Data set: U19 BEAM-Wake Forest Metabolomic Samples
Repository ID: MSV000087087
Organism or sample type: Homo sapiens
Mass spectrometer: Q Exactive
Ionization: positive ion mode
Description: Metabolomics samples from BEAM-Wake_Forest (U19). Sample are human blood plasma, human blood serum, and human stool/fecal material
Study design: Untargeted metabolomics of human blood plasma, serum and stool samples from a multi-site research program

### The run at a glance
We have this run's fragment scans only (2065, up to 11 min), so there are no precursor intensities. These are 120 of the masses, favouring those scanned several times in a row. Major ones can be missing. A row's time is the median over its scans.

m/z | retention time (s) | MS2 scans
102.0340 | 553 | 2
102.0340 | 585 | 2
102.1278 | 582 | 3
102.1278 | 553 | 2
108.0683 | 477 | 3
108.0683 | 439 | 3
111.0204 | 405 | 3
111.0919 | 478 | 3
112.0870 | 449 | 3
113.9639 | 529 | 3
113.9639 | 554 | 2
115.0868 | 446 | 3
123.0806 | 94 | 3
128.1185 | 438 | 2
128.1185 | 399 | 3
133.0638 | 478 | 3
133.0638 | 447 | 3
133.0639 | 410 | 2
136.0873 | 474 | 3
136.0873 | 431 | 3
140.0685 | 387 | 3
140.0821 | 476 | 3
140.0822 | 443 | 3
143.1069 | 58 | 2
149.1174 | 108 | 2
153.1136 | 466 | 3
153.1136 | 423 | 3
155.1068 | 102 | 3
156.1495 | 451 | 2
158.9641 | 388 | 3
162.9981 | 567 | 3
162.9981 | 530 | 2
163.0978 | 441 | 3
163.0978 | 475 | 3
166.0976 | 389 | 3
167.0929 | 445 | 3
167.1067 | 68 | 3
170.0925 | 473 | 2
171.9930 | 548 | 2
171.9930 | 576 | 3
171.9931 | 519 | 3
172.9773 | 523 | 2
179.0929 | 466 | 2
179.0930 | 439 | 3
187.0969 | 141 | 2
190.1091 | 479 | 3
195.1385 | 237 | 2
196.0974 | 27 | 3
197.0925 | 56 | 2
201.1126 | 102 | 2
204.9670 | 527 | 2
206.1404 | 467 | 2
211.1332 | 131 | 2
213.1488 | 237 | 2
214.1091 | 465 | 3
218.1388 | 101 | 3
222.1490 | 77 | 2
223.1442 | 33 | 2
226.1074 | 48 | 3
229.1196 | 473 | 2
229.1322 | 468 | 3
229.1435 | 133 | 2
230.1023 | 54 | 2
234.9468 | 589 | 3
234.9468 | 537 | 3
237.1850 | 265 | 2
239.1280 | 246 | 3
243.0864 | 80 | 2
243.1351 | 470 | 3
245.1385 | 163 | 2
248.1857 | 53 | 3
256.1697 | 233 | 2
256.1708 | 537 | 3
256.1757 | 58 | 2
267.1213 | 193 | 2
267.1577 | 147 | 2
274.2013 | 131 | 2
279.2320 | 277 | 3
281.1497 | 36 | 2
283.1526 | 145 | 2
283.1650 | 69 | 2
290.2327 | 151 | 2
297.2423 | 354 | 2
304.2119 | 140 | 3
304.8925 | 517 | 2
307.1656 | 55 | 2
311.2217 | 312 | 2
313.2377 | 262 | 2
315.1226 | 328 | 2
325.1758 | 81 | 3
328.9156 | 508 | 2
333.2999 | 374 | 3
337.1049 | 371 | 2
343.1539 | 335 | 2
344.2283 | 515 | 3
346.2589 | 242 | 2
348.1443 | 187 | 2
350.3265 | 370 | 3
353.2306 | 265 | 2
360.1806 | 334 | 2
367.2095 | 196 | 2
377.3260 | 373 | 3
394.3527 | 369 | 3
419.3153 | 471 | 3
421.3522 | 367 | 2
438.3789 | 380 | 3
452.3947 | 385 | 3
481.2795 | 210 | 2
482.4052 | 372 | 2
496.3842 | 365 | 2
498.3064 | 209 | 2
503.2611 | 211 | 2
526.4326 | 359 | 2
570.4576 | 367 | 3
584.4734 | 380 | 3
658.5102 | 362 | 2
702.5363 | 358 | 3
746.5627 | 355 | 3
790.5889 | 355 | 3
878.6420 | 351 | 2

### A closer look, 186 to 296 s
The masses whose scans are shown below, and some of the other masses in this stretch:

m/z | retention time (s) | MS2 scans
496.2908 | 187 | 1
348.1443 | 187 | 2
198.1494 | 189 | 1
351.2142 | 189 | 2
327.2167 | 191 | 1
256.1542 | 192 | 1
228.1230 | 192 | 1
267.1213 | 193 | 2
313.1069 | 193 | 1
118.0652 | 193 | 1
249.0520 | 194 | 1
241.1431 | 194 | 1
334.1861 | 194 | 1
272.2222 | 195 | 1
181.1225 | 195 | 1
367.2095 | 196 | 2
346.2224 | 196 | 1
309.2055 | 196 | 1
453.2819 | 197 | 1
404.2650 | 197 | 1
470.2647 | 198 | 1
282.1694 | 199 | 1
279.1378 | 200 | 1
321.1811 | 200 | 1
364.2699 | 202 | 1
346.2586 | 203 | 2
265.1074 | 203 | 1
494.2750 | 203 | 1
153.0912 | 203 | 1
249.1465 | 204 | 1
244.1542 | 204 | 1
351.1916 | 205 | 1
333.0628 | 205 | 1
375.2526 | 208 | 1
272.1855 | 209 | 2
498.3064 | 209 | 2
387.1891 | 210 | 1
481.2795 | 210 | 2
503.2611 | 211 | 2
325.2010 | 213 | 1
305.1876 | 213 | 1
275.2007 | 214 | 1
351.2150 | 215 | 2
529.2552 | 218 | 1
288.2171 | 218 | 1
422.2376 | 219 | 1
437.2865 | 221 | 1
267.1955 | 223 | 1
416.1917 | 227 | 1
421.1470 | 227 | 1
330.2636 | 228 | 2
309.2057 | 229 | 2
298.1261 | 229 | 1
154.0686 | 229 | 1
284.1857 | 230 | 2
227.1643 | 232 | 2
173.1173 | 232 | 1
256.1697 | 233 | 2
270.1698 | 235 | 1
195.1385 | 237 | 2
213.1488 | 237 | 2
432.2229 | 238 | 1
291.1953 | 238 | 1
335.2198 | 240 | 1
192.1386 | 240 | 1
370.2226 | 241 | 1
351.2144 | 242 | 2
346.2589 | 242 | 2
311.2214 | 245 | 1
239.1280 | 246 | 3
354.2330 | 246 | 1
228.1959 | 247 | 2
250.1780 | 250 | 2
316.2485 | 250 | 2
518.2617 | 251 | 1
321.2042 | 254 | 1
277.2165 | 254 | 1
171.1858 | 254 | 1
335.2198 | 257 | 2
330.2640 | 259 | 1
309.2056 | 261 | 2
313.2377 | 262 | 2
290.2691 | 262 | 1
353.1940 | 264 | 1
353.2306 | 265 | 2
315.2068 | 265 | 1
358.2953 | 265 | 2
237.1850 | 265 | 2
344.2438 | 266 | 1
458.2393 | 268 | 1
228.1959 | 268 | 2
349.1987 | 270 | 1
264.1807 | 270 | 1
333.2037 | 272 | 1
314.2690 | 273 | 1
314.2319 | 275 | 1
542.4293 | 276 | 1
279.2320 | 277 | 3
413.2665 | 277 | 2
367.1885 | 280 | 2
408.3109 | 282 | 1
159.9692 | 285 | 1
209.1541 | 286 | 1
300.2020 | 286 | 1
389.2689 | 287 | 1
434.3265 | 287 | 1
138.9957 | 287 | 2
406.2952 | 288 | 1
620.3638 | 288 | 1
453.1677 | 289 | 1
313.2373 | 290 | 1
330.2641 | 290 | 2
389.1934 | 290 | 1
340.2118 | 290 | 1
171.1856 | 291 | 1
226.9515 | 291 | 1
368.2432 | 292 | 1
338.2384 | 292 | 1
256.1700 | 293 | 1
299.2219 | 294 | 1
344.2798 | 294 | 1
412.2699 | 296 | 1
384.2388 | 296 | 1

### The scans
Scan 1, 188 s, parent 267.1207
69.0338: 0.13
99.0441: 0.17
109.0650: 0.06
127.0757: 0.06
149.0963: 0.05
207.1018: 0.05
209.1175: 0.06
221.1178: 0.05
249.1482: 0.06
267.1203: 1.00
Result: Best ion formula, uncertain: C12H20NaO5+. Confidence 0.56.
Fragment ions: 267.1203 = C12H20NaO5+ (precursor) | 209.1175 = C12H17O3+ | 207.1018 = C12H15O3+ | 149.0963 = C10H13O+ | 127.0757 = C7H11O2+ (loss of C5H9NaO3) | 109.0650 = C7H9O+ (loss of C5H11NaO4) | 99.0441 = C5H7O2+ (loss of C7H13NaO3) | 69.0338 = C4H5O+ (loss of C8H15NaO4)

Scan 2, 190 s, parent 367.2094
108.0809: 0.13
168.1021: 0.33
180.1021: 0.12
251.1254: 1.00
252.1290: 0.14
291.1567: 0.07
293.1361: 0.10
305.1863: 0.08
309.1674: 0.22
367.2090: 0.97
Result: Ion C18H32NaO6+, likely [M+Na]+ of C18H32O6; structure open. Confidence 0.81.
Fragment ions: 367.2090 = C18H32NaO6+ (precursor) | 309.1674 = C15H26NaO5+ (loss of C3H6O) | 293.1361 = C14H22NaO5+ (loss of C4H10O) | 291.1567 = C15H24NaO4+ (loss of C3H8O2) | 251.1254 = C12H20NaO4+ (loss of C6H12O2)

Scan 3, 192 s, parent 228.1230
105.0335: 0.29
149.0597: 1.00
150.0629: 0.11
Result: [M+NH4]+ of C11H14O4, probably 2-(2-Hydroxyethoxy)ethyl benzoate, O=C(OCCOCCO)c1ccccc1. Confidence 0.82. Class: Benzene and substituted derivatives.
Structure candidates for C11H14O4 [M+NH4]+, most likely first: 82% 2-(2-Hydroxyethoxy)ethyl benzoate, O=C(OCCOCCO)c1ccccc1 | 18% something else
Fragment ions: 149.0597 = C9H9O2+ | 105.0335 = C7H5O+ benzoyl

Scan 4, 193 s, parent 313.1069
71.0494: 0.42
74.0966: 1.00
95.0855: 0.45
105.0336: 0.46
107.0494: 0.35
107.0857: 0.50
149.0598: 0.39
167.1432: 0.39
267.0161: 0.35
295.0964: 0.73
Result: Ion C18H17O5+, likely [M+H]+ of C18H16O5; structure open. Confidence 0.77.
Fragment ions: 295.0964 = C18H15O4+ (loss of H2O) | 149.0598 = C9H9O2+ (loss of C9H8O3) | 107.0857 = C8H11+ | 107.0494 = C7H7O+ | 105.0336 = C7H5O+ | 95.0855 = C7H11+ | 71.0494 = C4H7O+

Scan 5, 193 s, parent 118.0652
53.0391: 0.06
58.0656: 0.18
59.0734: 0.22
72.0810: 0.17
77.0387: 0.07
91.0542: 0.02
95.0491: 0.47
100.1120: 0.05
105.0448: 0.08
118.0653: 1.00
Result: The ion is C8H8N+.

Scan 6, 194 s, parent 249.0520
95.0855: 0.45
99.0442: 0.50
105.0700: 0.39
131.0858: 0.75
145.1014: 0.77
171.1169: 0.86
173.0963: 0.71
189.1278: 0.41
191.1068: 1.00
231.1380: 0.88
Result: Elutes with scan 3, and together they fit one molecule, C11H14O4, as [M+NH4]+ there and [M+K]+ here. The ion is then C11H14KO4+.

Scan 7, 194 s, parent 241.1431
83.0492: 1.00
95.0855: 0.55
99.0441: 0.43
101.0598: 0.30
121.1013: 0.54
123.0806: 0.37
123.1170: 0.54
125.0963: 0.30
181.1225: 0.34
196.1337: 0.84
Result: Best ion formula, uncertain: C13H21O4+. Confidence 0.87.
Structure candidates for C13H20O4 [M+H]+, most likely first: 4% bis(prop-2-enyl) heptanedioate, C=CCOC(=O)CCCCCC(=O)OCC=C | 3% C#CCOC(=O)CCCCCCCCC(=O)O (in silico) | 3% 9-acetyloxynona-2,7-dienyl acetate, CC(=O)OCC=CCCCC=CCOC(C)=O | 90% something else
Fragment ions: 181.1225 = C11H17O2+ (loss of C2H4O2) | 125.0963 = C8H13O+ (loss of C5H8O3) | 123.1170 = C9H15+ (loss of C4H6O4) | 123.0806 = C8H11O+ (loss of C5H10O3) | 121.1013 = C9H13+ (loss of C4H8O4) | 101.0598 = C5H9O2+ (loss of C8H12O2) | 99.0441 = C5H7O2+ (loss of C8H14O2) | 95.0855 = C7H11+ (loss of C6H10O4) | 83.0492 = C5H7O+ (loss of C8H14O3)

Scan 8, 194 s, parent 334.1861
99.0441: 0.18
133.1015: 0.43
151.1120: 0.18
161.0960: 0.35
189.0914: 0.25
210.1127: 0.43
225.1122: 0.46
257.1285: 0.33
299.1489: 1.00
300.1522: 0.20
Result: Tentatively the lipid MG 12:3;O3 (C15H24O7, [M+NH4]+). Confidence 0.76.
Fragment ions: 299.1489 = C15H23O6+ (loss of H2O + NH3) | 225.1122 = C12H17O4+ | 189.0914 = C12H13O2+ | 161.0960 = C11H13O+ | 151.1120 = C10H15O+ (loss of C5H13NO6) | 133.1015 = C10H13+ | 99.0441 = C5H7O2+

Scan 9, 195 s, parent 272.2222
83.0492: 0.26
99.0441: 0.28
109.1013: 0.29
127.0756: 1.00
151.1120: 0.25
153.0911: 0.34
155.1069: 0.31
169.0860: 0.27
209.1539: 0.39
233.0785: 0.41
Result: Ion C15H30NO3+, likely [M+NH4]+ of C15H26O3; structure open. Confidence 0.85.
Fragment ions: 209.1539 = C13H21O2+ | 155.1069 = C9H15O2+ (loss of C6H15NO) | 127.0756 = C7H11O2+ (loss of C8H19NO) | 109.1013 = C8H13+ (loss of C7H17NO3) | 99.0441 = C5H7O2+ (loss of C10H23NO) | 83.0492 = C5H7O+ (loss of C10H23NO2)

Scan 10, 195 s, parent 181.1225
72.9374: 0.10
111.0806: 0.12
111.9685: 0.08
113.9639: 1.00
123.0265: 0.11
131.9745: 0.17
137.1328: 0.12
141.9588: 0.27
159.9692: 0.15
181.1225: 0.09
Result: The ion is C11H17O2+. A better scan would help confirm this. Some main peaks are unassigned, so the spectrum may be mixed.

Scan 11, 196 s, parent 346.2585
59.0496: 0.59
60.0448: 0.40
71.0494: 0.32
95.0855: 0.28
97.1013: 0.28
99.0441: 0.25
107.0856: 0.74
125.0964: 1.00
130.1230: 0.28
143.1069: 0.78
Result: Best ion formula, uncertain: C18H36NO5+. Confidence 0.80.
Fragment ions: 143.1069 = C8H15O2+ | 125.0964 = C8H13O+ | 107.0856 = C8H11+ | 99.0441 = C5H7O2+ | 97.1013 = C7H13+ | 95.0855 = C7H11+ | 71.0494 = C4H7O+ | 59.0496 = C3H7O+

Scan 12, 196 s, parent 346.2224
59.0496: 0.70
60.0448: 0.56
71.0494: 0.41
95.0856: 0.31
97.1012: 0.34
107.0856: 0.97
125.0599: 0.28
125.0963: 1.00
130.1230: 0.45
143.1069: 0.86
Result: Best ion formula, uncertain: C17H32NO6+. Confidence 0.88.
Fragment ions: 143.1069 = C8H15O2+ | 125.0963 = C8H13O+ | 125.0599 = C7H9O2+ | 107.0856 = C8H11+ | 97.1012 = C7H13+ | 95.0856 = C7H11+ | 71.0494 = C4H7O+ | 59.0496 = C3H7O+

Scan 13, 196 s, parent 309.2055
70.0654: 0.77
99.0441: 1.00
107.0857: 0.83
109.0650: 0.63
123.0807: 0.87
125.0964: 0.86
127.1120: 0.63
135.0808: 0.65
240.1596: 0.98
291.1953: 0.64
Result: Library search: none. Formula: undetermined. Mass differences fit H2O to 291.1953. Small ions: 135.0808 C9H11O+, 127.1120 C8H15O+, 125.0964 C8H13O+, 123.0807 C8H11O+, 109.0650 C7H9O+, 107.0857 C8H11+, 99.0441 C5H7O2+, 70.0654 C4H8N+. Possible markers: 70.0654 (proline immonium).

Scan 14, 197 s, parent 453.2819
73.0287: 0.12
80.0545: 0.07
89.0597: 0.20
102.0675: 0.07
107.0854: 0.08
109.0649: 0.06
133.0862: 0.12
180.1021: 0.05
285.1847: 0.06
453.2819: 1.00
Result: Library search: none. Formula: undetermined. Small ions: 133.0862 C6H13O3+, 109.0649 C7H9O+, 107.0854 C8H11+, 89.0597 C4H9O2+, 73.0287 C3H5O2+. Possible markers: 133.0862 (polyethylene glycol unit), 89.0597 (polyethylene glycol unit).

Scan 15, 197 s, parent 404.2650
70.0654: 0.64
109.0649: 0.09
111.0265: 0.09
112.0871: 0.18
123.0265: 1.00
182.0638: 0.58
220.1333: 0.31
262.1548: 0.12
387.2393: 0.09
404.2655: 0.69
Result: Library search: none. Candidate ion formulas, none certain: C21H42NO2S2+, score 0.26. Small ions: 112.0871 C5H10N3+, 109.0649 C7H9O+, 70.0654 C4H8N+. Possible markers: 70.0654 (proline immonium).

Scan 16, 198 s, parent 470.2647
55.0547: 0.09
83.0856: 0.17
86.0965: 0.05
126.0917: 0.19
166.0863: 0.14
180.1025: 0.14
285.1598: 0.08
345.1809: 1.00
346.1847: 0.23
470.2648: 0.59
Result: Best ion formula, uncertain: C26H36N3O5+. Possibly formed in the source. Confidence 0.85.
Fragment ions: 470.2648 = C26H36N3O5+ (precursor) | 345.1809 = C19H25N2O4+ (loss of C7H11NO) | 285.1598 = C17H21N2O2+ (loss of C9H15NO3) | 180.1025 = C10H14NO2+ | 166.0863 = C9H12NO2+ | 126.0917 = C7H12NO+ | 86.0965 = C5H12N+ | 83.0856 = C6H11+ | 55.0547 = C4H7+

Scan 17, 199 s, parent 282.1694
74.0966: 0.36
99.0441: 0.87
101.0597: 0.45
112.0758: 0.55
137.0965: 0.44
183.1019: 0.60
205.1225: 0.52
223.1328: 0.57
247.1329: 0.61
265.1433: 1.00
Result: Best ion formula, uncertain: C15H24NO4+. Confidence 0.62.
Fragment ions: 265.1433 = C15H21O4+ (loss of NH3) | 247.1329 = C15H19O3+ (loss of H2O + NH3) | 223.1328 = C13H19O3+ (loss of C2H5NO) | 205.1225 = C13H17O2+ (loss of C2H7NO2) | 183.1019 = C10H15O3+ (loss of C5H9NO) | 137.0965 = C9H13O+ (loss of C6H11NO3) | 112.0758 = C6H10NO+ (loss of C9H14O3) | 101.0597 = C5H9O2+ (loss of C10H15NO2) | 99.0441 = C5H7O2+ (loss of C10H17NO2) | 74.0966 = C4H12N+

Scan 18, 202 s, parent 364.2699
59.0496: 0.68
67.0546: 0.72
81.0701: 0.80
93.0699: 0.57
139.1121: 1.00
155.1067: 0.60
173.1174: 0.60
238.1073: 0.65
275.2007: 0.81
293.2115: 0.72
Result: Tentatively the lipid FA 18:1;O4 (C18H34O6, [M+NH4]+). Confidence 0.68.
Fragment ions: 293.2115 = C18H29O3+ | 275.2007 = C18H27O2+ | 173.1174 = C9H17O3+ (loss of C9H21NO3) | 155.1067 = C9H15O2+ | 139.1121 = C9H15O+ | 93.0699 = C7H9+ | 81.0701 = C6H9+ | 67.0546 = C5H7+ | 59.0496 = C3H7O+

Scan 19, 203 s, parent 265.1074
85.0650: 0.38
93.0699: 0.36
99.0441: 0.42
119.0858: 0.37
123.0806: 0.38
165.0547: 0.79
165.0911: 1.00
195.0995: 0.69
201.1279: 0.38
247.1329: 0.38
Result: The ion is C14H17O5+. Confidence 0.97.
Fragment ions: 165.0911 = C10H13O2+ (loss of C4H4O3) | 165.0547 = C9H9O3+ (loss of C5H8O2) | 123.0806 = C8H11O+ (loss of C6H6O4) | 119.0858 = C9H11+ (loss of C5H6O5) | 99.0441 = C5H7O2+ (loss of C9H10O3) | 93.0699 = C7H9+ (loss of C7H8O5) | 85.0650 = C5H9O+ (loss of C9H8O4)

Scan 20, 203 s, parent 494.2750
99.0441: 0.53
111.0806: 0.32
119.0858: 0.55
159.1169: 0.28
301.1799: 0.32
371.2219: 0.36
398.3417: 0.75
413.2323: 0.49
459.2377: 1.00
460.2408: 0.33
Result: Ion C26H40NO8+, likely [M+NH4]+ of C26H36O8; structure open. Confidence 0.96.
Fragment ions: 459.2377 = C26H35O7+ (loss of H2O + NH3) | 413.2323 = C25H33O5+ | 371.2219 = C23H31O4+ (loss of C3H9NO4) | 301.1799 = C19H25O3+ (loss of C7H15NO5) | 159.1169 = C12H15+ | 119.0858 = C9H11+ | 111.0806 = C7H11O+ | 99.0441 = C5H7O2+

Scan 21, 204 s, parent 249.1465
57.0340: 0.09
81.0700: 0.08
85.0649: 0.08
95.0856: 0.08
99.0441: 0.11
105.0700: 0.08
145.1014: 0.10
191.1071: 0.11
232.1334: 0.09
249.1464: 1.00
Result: Ion C13H22NaO3+, likely [M+Na]+ of C13H22O3; structure open. This ion alone may not settle the call. Confidence 0.90.
Fragment ions: 249.1464 = C13H22NaO3+ (precursor) | 145.1014 = C11H13+ | 105.0700 = C8H9+ | 99.0441 = C5H7O2+ (loss of C8H15NaO) | 95.0856 = C7H11+ (loss of C6H11NaO3) | 85.0649 = C5H9O+ (loss of C8H13NaO2) | 81.0700 = C6H9+ (loss of C7H13NaO3) | 57.0340 = C3H5O+ (loss of C10H17NaO2)

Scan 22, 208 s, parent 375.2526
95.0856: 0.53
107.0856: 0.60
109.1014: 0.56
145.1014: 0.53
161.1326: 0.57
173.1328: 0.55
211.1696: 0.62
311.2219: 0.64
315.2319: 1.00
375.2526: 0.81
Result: The ion is C23H35O4+. Confidence 0.91.
Fragment ions: 375.2526 = C23H35O4+ (precursor) | 315.2319 = C21H31O2+ (loss of C2H4O2) | 311.2219 = C18H31O4+ (loss of C5H4) | 211.1696 = C13H23O2+ (loss of C10H12O2) | 173.1328 = C13H17+ | 161.1326 = C12H17+ | 145.1014 = C11H13+ | 109.1014 = C8H13+ | 107.0856 = C8H11+ | 95.0856 = C7H11+

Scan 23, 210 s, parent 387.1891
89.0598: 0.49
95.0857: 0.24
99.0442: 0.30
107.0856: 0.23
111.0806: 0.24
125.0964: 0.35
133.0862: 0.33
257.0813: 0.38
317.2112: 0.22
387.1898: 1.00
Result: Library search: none. Candidate ion formulas, none certain: C19H28N2NaO5+, score 0.09. Small ions: 133.0862 C6H13O3+, 125.0964 C8H13O+, 111.0806 C7H11O+, 107.0856 C8H11+, 99.0442 C5H7O2+, 95.0857 C7H11+, 89.0598 C4H9O2+. Possible markers: 133.0862 (polyethylene glycol unit), 89.0598 (polyethylene glycol unit).

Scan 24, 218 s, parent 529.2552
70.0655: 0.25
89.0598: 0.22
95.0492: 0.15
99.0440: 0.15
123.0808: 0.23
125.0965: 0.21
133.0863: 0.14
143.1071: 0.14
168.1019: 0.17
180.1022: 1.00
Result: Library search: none. Candidate ion formulas, none certain: C28H37N2O8+, score 0.21. Small ions: 143.1071 C8H15O2+, 133.0863 C6H13O3+, 125.0965 C8H13O+, 123.0808 C8H11O+, 99.0440 C5H7O2+, 95.0492 C6H7O+, 89.0598 C4H9O2+, 70.0655 C4H8N+. Possible markers: 89.0598 (polyethylene glycol unit), 70.0655 (proline immonium).

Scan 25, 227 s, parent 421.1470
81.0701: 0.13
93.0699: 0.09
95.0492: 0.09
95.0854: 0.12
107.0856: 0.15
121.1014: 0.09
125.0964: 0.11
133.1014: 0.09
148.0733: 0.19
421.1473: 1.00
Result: Best ion formula, uncertain: C19H26NaO9+. Confidence 0.58.
Fragment ions: 421.1473 = C19H26NaO9+ (precursor) | 133.1014 = C10H13+ | 125.0964 = C8H13O+ | 121.1014 = C9H13+ | 107.0856 = C8H11+ | 95.0854 = C7H11+ | 95.0492 = C6H7O+ | 93.0699 = C7H9+ | 81.0701 = C6H9+

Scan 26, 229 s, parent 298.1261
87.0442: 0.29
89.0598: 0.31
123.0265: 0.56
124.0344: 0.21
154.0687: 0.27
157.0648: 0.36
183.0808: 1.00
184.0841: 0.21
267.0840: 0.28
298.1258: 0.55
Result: [M+H]+ of C18H19NOS: Duloxetine, CNCCC(Oc1cccc2ccccc12)c1cccs1, or an isomer much like it. Confidence 0.91. Class: Naphthalenes.
Structure candidates for C18H19NOS [M+H]+, most likely first: 26% Duloxetine, CNCCC(Oc1cccc2ccccc12)c1cccs1 | 5% N-methyl-3-naphthalen-1-yloxy-3-thiophen-3-ylpropan-1-amine, CNCCC(Oc1cccc2ccccc12)c1ccsc1 | 69% something else
Fragment ions: 298.1258 = C18H20NOS+ (precursor) | 267.0840 = C17H15OS+ (loss of CH5N) | 183.0808 = C13H11O+ (loss of C5H9NS) | 157.0648 = C11H9O+ (loss of C7H11NS) | 154.0687 = C8H12NS+ (loss of C10H8O) | 124.0344 = C7H8S+• | 123.0265 = C7H7S+ (loss of C11H13NO)

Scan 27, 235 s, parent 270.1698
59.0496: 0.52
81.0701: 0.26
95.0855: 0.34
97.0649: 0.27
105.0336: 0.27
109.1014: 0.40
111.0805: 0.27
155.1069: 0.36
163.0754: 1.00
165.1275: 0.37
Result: The ion is C14H24NO4+. This ion alone may not settle the call. Confidence 0.92.
Fragment ions: 165.1275 = C11H17O+ (loss of C3H7NO3) | 155.1069 = C9H15O2+ (loss of C5H9NO2) | 111.0805 = C7H11O+ (loss of C7H13NO3) | 109.1014 = C8H13+ (loss of C6H11NO4) | 105.0336 = C7H5O+ | 97.0649 = C6H9O+ (loss of C8H15NO3) | 95.0855 = C7H11+ (loss of C7H13NO4) | 81.0701 = C6H9+ (loss of C8H15NO4) | 59.0496 = C3H7O+

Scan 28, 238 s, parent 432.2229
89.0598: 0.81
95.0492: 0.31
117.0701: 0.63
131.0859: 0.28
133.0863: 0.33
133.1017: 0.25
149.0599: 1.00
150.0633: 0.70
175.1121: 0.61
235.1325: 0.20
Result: Ion C20H34NO9+, likely [M+NH4]+ of C20H30O9; structure open. Confidence 0.96.
Fragment ions: 235.1325 = C14H19O3+ (loss of C6H15NO6) | 175.1121 = C12H15O+ | 149.0599 = C9H9O2+ | 133.1017 = C10H13+ | 133.0863 = C6H13O3+ | 131.0859 = C10H11+ | 117.0701 = C9H9+ | 95.0492 = C6H7O+ | 89.0598 = C4H9O2+

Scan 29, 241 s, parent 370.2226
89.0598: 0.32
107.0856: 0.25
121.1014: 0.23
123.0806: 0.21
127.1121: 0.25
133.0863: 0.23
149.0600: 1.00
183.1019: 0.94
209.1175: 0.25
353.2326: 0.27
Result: Ion C19H32NO6+, likely [M+NH4]+ of C19H28O6; structure open. Confidence 0.83.
Fragment ions: 209.1175 = C12H17O3+ (loss of C7H15NO3) | 183.1019 = C10H15O3+ (loss of C9H17NO3) | 149.0600 = C9H9O2+ | 133.0863 = C6H13O3+ | 127.1121 = C8H15O+ | 123.0806 = C8H11O+ | 121.1014 = C9H13+ | 107.0856 = C8H11+ | 89.0598 = C4H9O2+

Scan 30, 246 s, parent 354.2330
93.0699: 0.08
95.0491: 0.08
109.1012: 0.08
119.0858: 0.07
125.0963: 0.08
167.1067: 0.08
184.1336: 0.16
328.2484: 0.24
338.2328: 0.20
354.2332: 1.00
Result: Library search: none. Formula: undetermined. Small ions: 125.0963 C8H13O+, 119.0858 C9H11+, 109.1012 C8H13+, 95.0491 C6H7O+, 93.0699 C7H9+.

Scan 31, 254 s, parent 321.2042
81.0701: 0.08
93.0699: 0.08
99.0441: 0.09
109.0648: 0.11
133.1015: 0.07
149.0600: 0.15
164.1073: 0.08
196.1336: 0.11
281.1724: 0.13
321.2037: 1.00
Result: Best ion formula, uncertain: C17H30NaO4+. This ion alone may not settle the call. Confidence 0.71.
Fragment ions: 321.2037 = C17H30NaO4+ (precursor) | 281.1724 = C14H26NaO4+ (loss of C3H4) | 149.0600 = C9H9O2+ | 133.1015 = C10H13+ | 109.0648 = C7H9O+ | 99.0441 = C5H7O2+ | 93.0699 = C7H9+ | 81.0701 = C6H9+

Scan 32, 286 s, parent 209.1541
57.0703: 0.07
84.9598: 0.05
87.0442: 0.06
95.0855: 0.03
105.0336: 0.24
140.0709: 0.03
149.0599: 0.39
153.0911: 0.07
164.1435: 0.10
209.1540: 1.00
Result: Best ion formula, uncertain: C13H21O2+.

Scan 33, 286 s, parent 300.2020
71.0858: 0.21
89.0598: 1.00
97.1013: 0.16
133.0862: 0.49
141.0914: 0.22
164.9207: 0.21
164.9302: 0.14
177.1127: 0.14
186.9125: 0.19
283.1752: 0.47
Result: [M+NH4]+ of C12H26O7; best candidate, uncertain: Hexaethylene glycol, OCCOCCOCCOCCOCCOCCO. Confidence 0.68. Class: Organooxygen compounds. A better scan would help confirm this.
Structure candidates for C12H26O7 [M+NH4]+, most likely first: 68% Hexaethylene glycol, OCCOCCOCCOCCOCCOCCO | 32% something else
Fragment ions: 283.1752 = C12H27O7+ (loss of NH3) | 141.0914 = C8H13O2+ | 133.0862 = C6H13O3+ | 97.1013 = C7H13+ | 89.0598 = C4H9O2+ | 71.0858 = C5H11+

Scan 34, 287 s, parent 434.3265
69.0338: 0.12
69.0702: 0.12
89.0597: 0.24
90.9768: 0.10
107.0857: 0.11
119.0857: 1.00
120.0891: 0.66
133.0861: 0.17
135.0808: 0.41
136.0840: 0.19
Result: Ion C26H44NO4+, likely [M+NH4]+ of C26H40O4; structure open. A better scan would help confirm this. Confidence 0.76.
Fragment ions: 135.0808 = C9H11O+ | 119.0857 = C9H11+ | 107.0857 = C8H11+ | 69.0702 = C5H9+ | 69.0338 = C4H5O+

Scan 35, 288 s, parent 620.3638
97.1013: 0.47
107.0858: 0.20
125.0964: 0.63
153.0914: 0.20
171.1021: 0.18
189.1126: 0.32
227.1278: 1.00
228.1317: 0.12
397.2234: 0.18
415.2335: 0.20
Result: Best ion formula, uncertain: C30H54NO12+.
Fragment ions: 415.2335 = C21H35O8+ | 397.2234 = C21H33O7+ | 227.1278 = C12H19O4+ | 189.1126 = C9H17O4+ | 171.1021 = C9H15O3+ | 153.0914 = C9H13O2+ | 125.0964 = C8H13O+ | 107.0858 = C8H11+ | 97.1013 = C7H13+

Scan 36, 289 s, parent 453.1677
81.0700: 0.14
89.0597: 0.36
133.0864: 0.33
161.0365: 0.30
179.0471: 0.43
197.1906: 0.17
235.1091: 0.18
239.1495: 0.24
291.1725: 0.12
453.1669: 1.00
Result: Best ion formula, uncertain: C24H30KO6+. This ion alone may not settle the call. Confidence 0.51.
Fragment ions: 453.1669 = C24H30KO6+ (precursor) | 239.1495 = C10H23O6+ | 235.1091 = C12H20KO2+ | 197.1906 = C13H25O+ | 179.0471 = C8H12KO2+ | 161.0365 = C8H10KO+ | 81.0700 = C6H9+

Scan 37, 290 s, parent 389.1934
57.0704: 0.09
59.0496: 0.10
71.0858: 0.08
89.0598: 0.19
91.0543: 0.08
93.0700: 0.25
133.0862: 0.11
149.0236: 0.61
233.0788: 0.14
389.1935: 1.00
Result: Best ion formula, uncertain: C20H30NaO6+. Confidence 0.53.
Fragment ions: 389.1935 = C20H30NaO6+ (precursor) | 233.0788 = C11H14NaO4+ (loss of C9H16O2) | 149.0236 = C8H5O3+ | 133.0862 = C6H13O3+ | 93.0700 = C7H9+ | 91.0543 = C7H7+ | 89.0598 = C4H9O2+ | 71.0858 = C5H11+ | 59.0496 = C3H7O+ | 57.0704 = C4H9+

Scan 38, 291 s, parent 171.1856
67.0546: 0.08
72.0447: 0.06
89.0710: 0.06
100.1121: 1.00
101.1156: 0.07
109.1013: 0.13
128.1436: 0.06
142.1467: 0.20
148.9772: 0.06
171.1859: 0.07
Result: Ion C10H23N2+, likely [M+H]+ of C10H22N2; structure open. Confidence 0.87.
Structure candidates for C10H22N2 [M+H]+, most likely first: 17% N,N,N',N'-tetraethylethene-1,2-diamine, CCN(C=CN(CC)CC)CC | 83% something else
Fragment ions: 171.1859 = C10H23N2+ (precursor) | 128.1436 = C8H18N+ (loss of C2H5N) | 100.1121 = C6H14N+ (loss of C4H9N) | 67.0546 = C5H7+

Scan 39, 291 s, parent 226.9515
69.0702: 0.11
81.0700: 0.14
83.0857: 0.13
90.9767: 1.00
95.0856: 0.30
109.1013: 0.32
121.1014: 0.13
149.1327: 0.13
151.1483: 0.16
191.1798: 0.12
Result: Reads as salt cluster ion. Confidence 0.94.

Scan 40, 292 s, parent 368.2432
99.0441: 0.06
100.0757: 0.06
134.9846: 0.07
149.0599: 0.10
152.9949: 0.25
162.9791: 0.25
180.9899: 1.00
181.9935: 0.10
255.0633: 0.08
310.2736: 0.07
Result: Best ion formula, uncertain: C20H34NO5+. Some main peaks are unassigned, so the spectrum may be mixed.

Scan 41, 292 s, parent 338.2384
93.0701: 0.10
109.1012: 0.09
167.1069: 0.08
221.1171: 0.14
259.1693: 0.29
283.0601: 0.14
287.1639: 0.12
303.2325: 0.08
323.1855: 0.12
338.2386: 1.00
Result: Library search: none. Formula: undetermined. Small ions: 109.1012 C8H13+, 93.0701 C7H9+.

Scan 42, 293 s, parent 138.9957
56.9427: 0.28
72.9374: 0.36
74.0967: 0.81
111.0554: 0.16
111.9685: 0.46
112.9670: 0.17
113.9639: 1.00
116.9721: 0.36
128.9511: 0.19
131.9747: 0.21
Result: Reads as inorganic or metal-containing ion. Confidence 0.80.

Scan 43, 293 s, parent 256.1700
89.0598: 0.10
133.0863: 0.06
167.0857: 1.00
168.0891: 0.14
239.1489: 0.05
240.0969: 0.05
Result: The ion is C17H22NO+. Confidence 0.97. Class: Benzene and substituted derivatives. A better scan would help confirm this.
Fragment ions: 167.0857 = C13H11+ (loss of C4H11NO)

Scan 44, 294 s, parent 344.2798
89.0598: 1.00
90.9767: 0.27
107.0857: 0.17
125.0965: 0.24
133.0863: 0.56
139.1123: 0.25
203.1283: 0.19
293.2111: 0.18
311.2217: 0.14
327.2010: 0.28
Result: Best ion formula, uncertain: C19H38NO4+. Confidence 0.84.
Structure candidates for C19H34O4 [M+NH4]+, most likely first: 16% Avocadyne Acetate, C#CCCCCCCCCCCCC(O)CC(O)COC(C)=O | 84% something else
Fragment ions: 203.1283 = C10H19O4+ (loss of C9H19N) | 139.1123 = C9H15O+ | 125.0965 = C8H13O+ | 107.0857 = C8H11+

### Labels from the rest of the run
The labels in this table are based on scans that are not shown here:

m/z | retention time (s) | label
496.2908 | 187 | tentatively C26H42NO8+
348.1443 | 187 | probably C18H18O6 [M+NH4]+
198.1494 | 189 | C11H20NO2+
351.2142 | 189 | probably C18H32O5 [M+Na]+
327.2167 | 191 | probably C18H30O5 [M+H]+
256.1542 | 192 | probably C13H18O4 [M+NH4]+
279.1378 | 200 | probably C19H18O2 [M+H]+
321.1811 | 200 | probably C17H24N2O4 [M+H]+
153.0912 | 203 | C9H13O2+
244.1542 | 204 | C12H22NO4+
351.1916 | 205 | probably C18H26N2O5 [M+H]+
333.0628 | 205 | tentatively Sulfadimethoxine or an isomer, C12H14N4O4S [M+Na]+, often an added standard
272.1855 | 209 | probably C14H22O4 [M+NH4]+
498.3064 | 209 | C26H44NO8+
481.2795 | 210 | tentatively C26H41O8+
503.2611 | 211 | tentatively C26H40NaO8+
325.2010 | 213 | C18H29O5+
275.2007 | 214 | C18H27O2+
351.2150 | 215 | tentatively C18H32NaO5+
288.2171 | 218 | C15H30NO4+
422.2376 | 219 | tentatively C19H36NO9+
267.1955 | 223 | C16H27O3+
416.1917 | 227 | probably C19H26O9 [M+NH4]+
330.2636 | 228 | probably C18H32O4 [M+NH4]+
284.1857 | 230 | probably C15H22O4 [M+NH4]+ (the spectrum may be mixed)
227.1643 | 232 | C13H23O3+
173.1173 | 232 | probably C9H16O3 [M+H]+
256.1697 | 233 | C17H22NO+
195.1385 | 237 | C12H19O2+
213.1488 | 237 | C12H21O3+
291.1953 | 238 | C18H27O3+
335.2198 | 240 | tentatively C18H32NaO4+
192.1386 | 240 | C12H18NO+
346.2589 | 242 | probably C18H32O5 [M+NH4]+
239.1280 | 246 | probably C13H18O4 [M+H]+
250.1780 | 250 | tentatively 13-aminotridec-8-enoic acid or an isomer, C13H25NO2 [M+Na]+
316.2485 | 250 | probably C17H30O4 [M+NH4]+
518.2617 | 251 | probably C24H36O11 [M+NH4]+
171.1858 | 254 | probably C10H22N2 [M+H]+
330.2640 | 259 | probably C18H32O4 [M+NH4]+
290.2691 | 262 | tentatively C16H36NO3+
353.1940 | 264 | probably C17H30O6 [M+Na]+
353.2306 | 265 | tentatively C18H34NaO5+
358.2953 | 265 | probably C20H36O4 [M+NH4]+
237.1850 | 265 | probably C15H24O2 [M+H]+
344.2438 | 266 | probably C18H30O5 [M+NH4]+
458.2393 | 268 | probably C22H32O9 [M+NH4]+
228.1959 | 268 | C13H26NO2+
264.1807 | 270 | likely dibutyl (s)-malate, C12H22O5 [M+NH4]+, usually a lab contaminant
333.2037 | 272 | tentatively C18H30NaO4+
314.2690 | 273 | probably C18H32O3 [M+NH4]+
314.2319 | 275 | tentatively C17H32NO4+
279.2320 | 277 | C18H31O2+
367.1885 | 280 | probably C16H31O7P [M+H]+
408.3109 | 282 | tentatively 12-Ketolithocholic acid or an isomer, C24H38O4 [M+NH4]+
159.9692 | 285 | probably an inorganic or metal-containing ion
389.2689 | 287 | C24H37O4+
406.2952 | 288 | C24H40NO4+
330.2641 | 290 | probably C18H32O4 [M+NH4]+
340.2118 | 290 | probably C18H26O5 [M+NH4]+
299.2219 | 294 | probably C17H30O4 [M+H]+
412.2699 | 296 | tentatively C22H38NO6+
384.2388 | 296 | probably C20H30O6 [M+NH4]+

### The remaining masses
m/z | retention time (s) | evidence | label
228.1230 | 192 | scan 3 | likely 2-(2-Hydroxyethoxy)ethyl benzoate, C11H14O4 [M+NH4]+, usually a lab contaminant
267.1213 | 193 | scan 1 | tentatively C12H20NaO5+
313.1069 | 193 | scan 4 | probably C18H16O5 [M+H]+
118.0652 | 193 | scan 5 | probably C8H8N+
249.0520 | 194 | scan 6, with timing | probably [M+K]+ of the molecule that gives 228.1230 (likely 2-(2-Hydroxyethoxy)ethyl benzoate), usually a lab contaminant
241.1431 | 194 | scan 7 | tentatively C13H21O4+
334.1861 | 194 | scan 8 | tentatively MG 12:3;O3, C15H24O7 [M+NH4]+
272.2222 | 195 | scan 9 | probably C15H26O3 [M+NH4]+
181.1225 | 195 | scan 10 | probably C11H17O2+ (the spectrum may be mixed)
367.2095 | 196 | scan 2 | probably C18H32O6 [M+Na]+
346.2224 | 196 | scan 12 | tentatively C17H32NO6+
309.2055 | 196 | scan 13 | unassigned
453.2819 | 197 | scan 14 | unassigned
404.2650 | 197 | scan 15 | unassigned
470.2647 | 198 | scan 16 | tentatively C26H36N3O5+
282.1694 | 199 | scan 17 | tentatively C15H24NO4+
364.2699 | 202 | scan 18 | tentatively FA 18:1;O4, C18H34O6 [M+NH4]+
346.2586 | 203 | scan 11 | tentatively C18H36NO5+
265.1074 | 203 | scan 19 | C14H17O5+
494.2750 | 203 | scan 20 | probably C26H36O8 [M+NH4]+
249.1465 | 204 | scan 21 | probably C13H22O3 [M+Na]+
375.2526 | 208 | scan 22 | C23H35O4+
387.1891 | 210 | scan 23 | unassigned
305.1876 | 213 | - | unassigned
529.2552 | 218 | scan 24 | unassigned
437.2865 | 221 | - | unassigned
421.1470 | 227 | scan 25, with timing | probably [M+Na]+ of the molecule that gives 416.1917 (C19H26O9)
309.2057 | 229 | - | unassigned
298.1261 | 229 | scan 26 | Duloxetine or an isomer, C18H19NOS [M+H]+
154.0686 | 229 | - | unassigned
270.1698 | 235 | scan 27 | probably C14H24NO4+
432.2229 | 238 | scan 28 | probably C20H30O9 [M+NH4]+
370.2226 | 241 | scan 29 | probably C19H28O6 [M+NH4]+
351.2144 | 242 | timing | probably [M+Na]+ of the molecule that gives 346.2589 (C18H32O5)
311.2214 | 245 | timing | probably [M+H-H2O]+ of the molecule that gives 346.2589 (C18H32O5)
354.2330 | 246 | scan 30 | unassigned
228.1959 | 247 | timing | probably [M+H]+ of the molecule that gives 250.1780 (tentatively 13-aminotridec-8-enoic acid or an isomer)
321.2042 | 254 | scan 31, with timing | probably [M+Na]+ of the molecule that gives 316.2485 (C17H30O4)
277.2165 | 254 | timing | probably [M+H-2H2O]+ of the molecule that gives 330.2640 (C18H32O4)
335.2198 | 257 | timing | probably [M+Na]+ of the molecule that gives 330.2640 (C18H32O4)
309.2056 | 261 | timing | probably [M+H-H2O]+ of the molecule that gives 344.2438 (C18H30O5)
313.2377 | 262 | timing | probably [M+H]+ of the molecule that gives 330.2640 (C18H32O4)
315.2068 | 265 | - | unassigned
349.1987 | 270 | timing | probably [M+Na]+ of the molecule that gives 344.2438 (C18H30O5)
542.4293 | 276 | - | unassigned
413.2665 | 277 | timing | probably [M+Na]+ of the molecule that gives 408.3109 (tentatively 12-Ketolithocholic acid or an isomer)
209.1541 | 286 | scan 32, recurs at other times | tentatively C13H21O2+ (perhaps background, or a peak's tail)
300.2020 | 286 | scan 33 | tentatively Hexaethylene glycol, C12H26O7 [M+NH4]+, usually a lab contaminant
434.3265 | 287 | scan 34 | probably C26H40O4 [M+NH4]+
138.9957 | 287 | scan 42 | probably an inorganic or metal-containing ion
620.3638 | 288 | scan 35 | tentatively C30H54NO12+
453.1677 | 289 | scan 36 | tentatively C24H30KO6+
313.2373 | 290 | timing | probably [M+H]+ of the molecule that gives 330.2641 (C18H32O4)
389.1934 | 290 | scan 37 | tentatively C20H30NaO6+
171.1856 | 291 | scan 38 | probably C10H22N2 [M+H]+
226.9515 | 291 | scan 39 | probably a salt cluster ion
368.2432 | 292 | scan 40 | tentatively C20H34NO5+ (the spectrum may be mixed)
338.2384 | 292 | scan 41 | unassigned
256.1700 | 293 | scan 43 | probably C17H22NO+
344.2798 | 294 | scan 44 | tentatively C19H38NO4+

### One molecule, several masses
- At 192 s, 2 masses probably come from one molecule, likely 2-(2-Hydroxyethoxy)ethyl benzoate (C11H14O4), usually a lab contaminant: 228.1230 [M+NH4]+ and 249.0520 [M+K]+.
- At 227 s, 2 masses probably come from one molecule, C19H26O9: 416.1917 [M+NH4]+ and 421.1470 [M+Na]+.
- At 242 s, 3 masses probably come from one molecule, C18H32O5: 346.2589 [M+NH4]+, 351.2144 [M+Na]+ and 311.2214 [M+H-H2O]+.
- At 250 s, 2 masses probably come from one molecule, tentatively 13-aminotridec-8-enoic acid or an isomer (C13H25NO2): 250.1780 [M+Na]+ and 228.1959 [M+H]+.
- At 250 s, 2 masses probably come from one molecule, C17H30O4: 316.2485 [M+NH4]+ and 321.2042 [M+Na]+.
- At 259 s, 4 masses probably come from one molecule, C18H32O4: 330.2640 [M+NH4]+, 313.2377 [M+H]+, 335.2198 [M+Na]+ and 277.2165 [M+H-2H2O]+.
- At 266 s, 3 masses probably come from one molecule, C18H30O5: 344.2438 [M+NH4]+, 349.1987 [M+Na]+ and 309.2056 [M+H-H2O]+.
- At 282 s, 2 masses probably come from one molecule, tentatively 12-Ketolithocholic acid or an isomer (C24H38O4): 408.3109 [M+NH4]+ and 413.2665 [M+Na]+.
- At 290 s, 2 masses probably come from one molecule, C18H32O4: 330.2641 [M+NH4]+ and 313.2373 [M+H]+.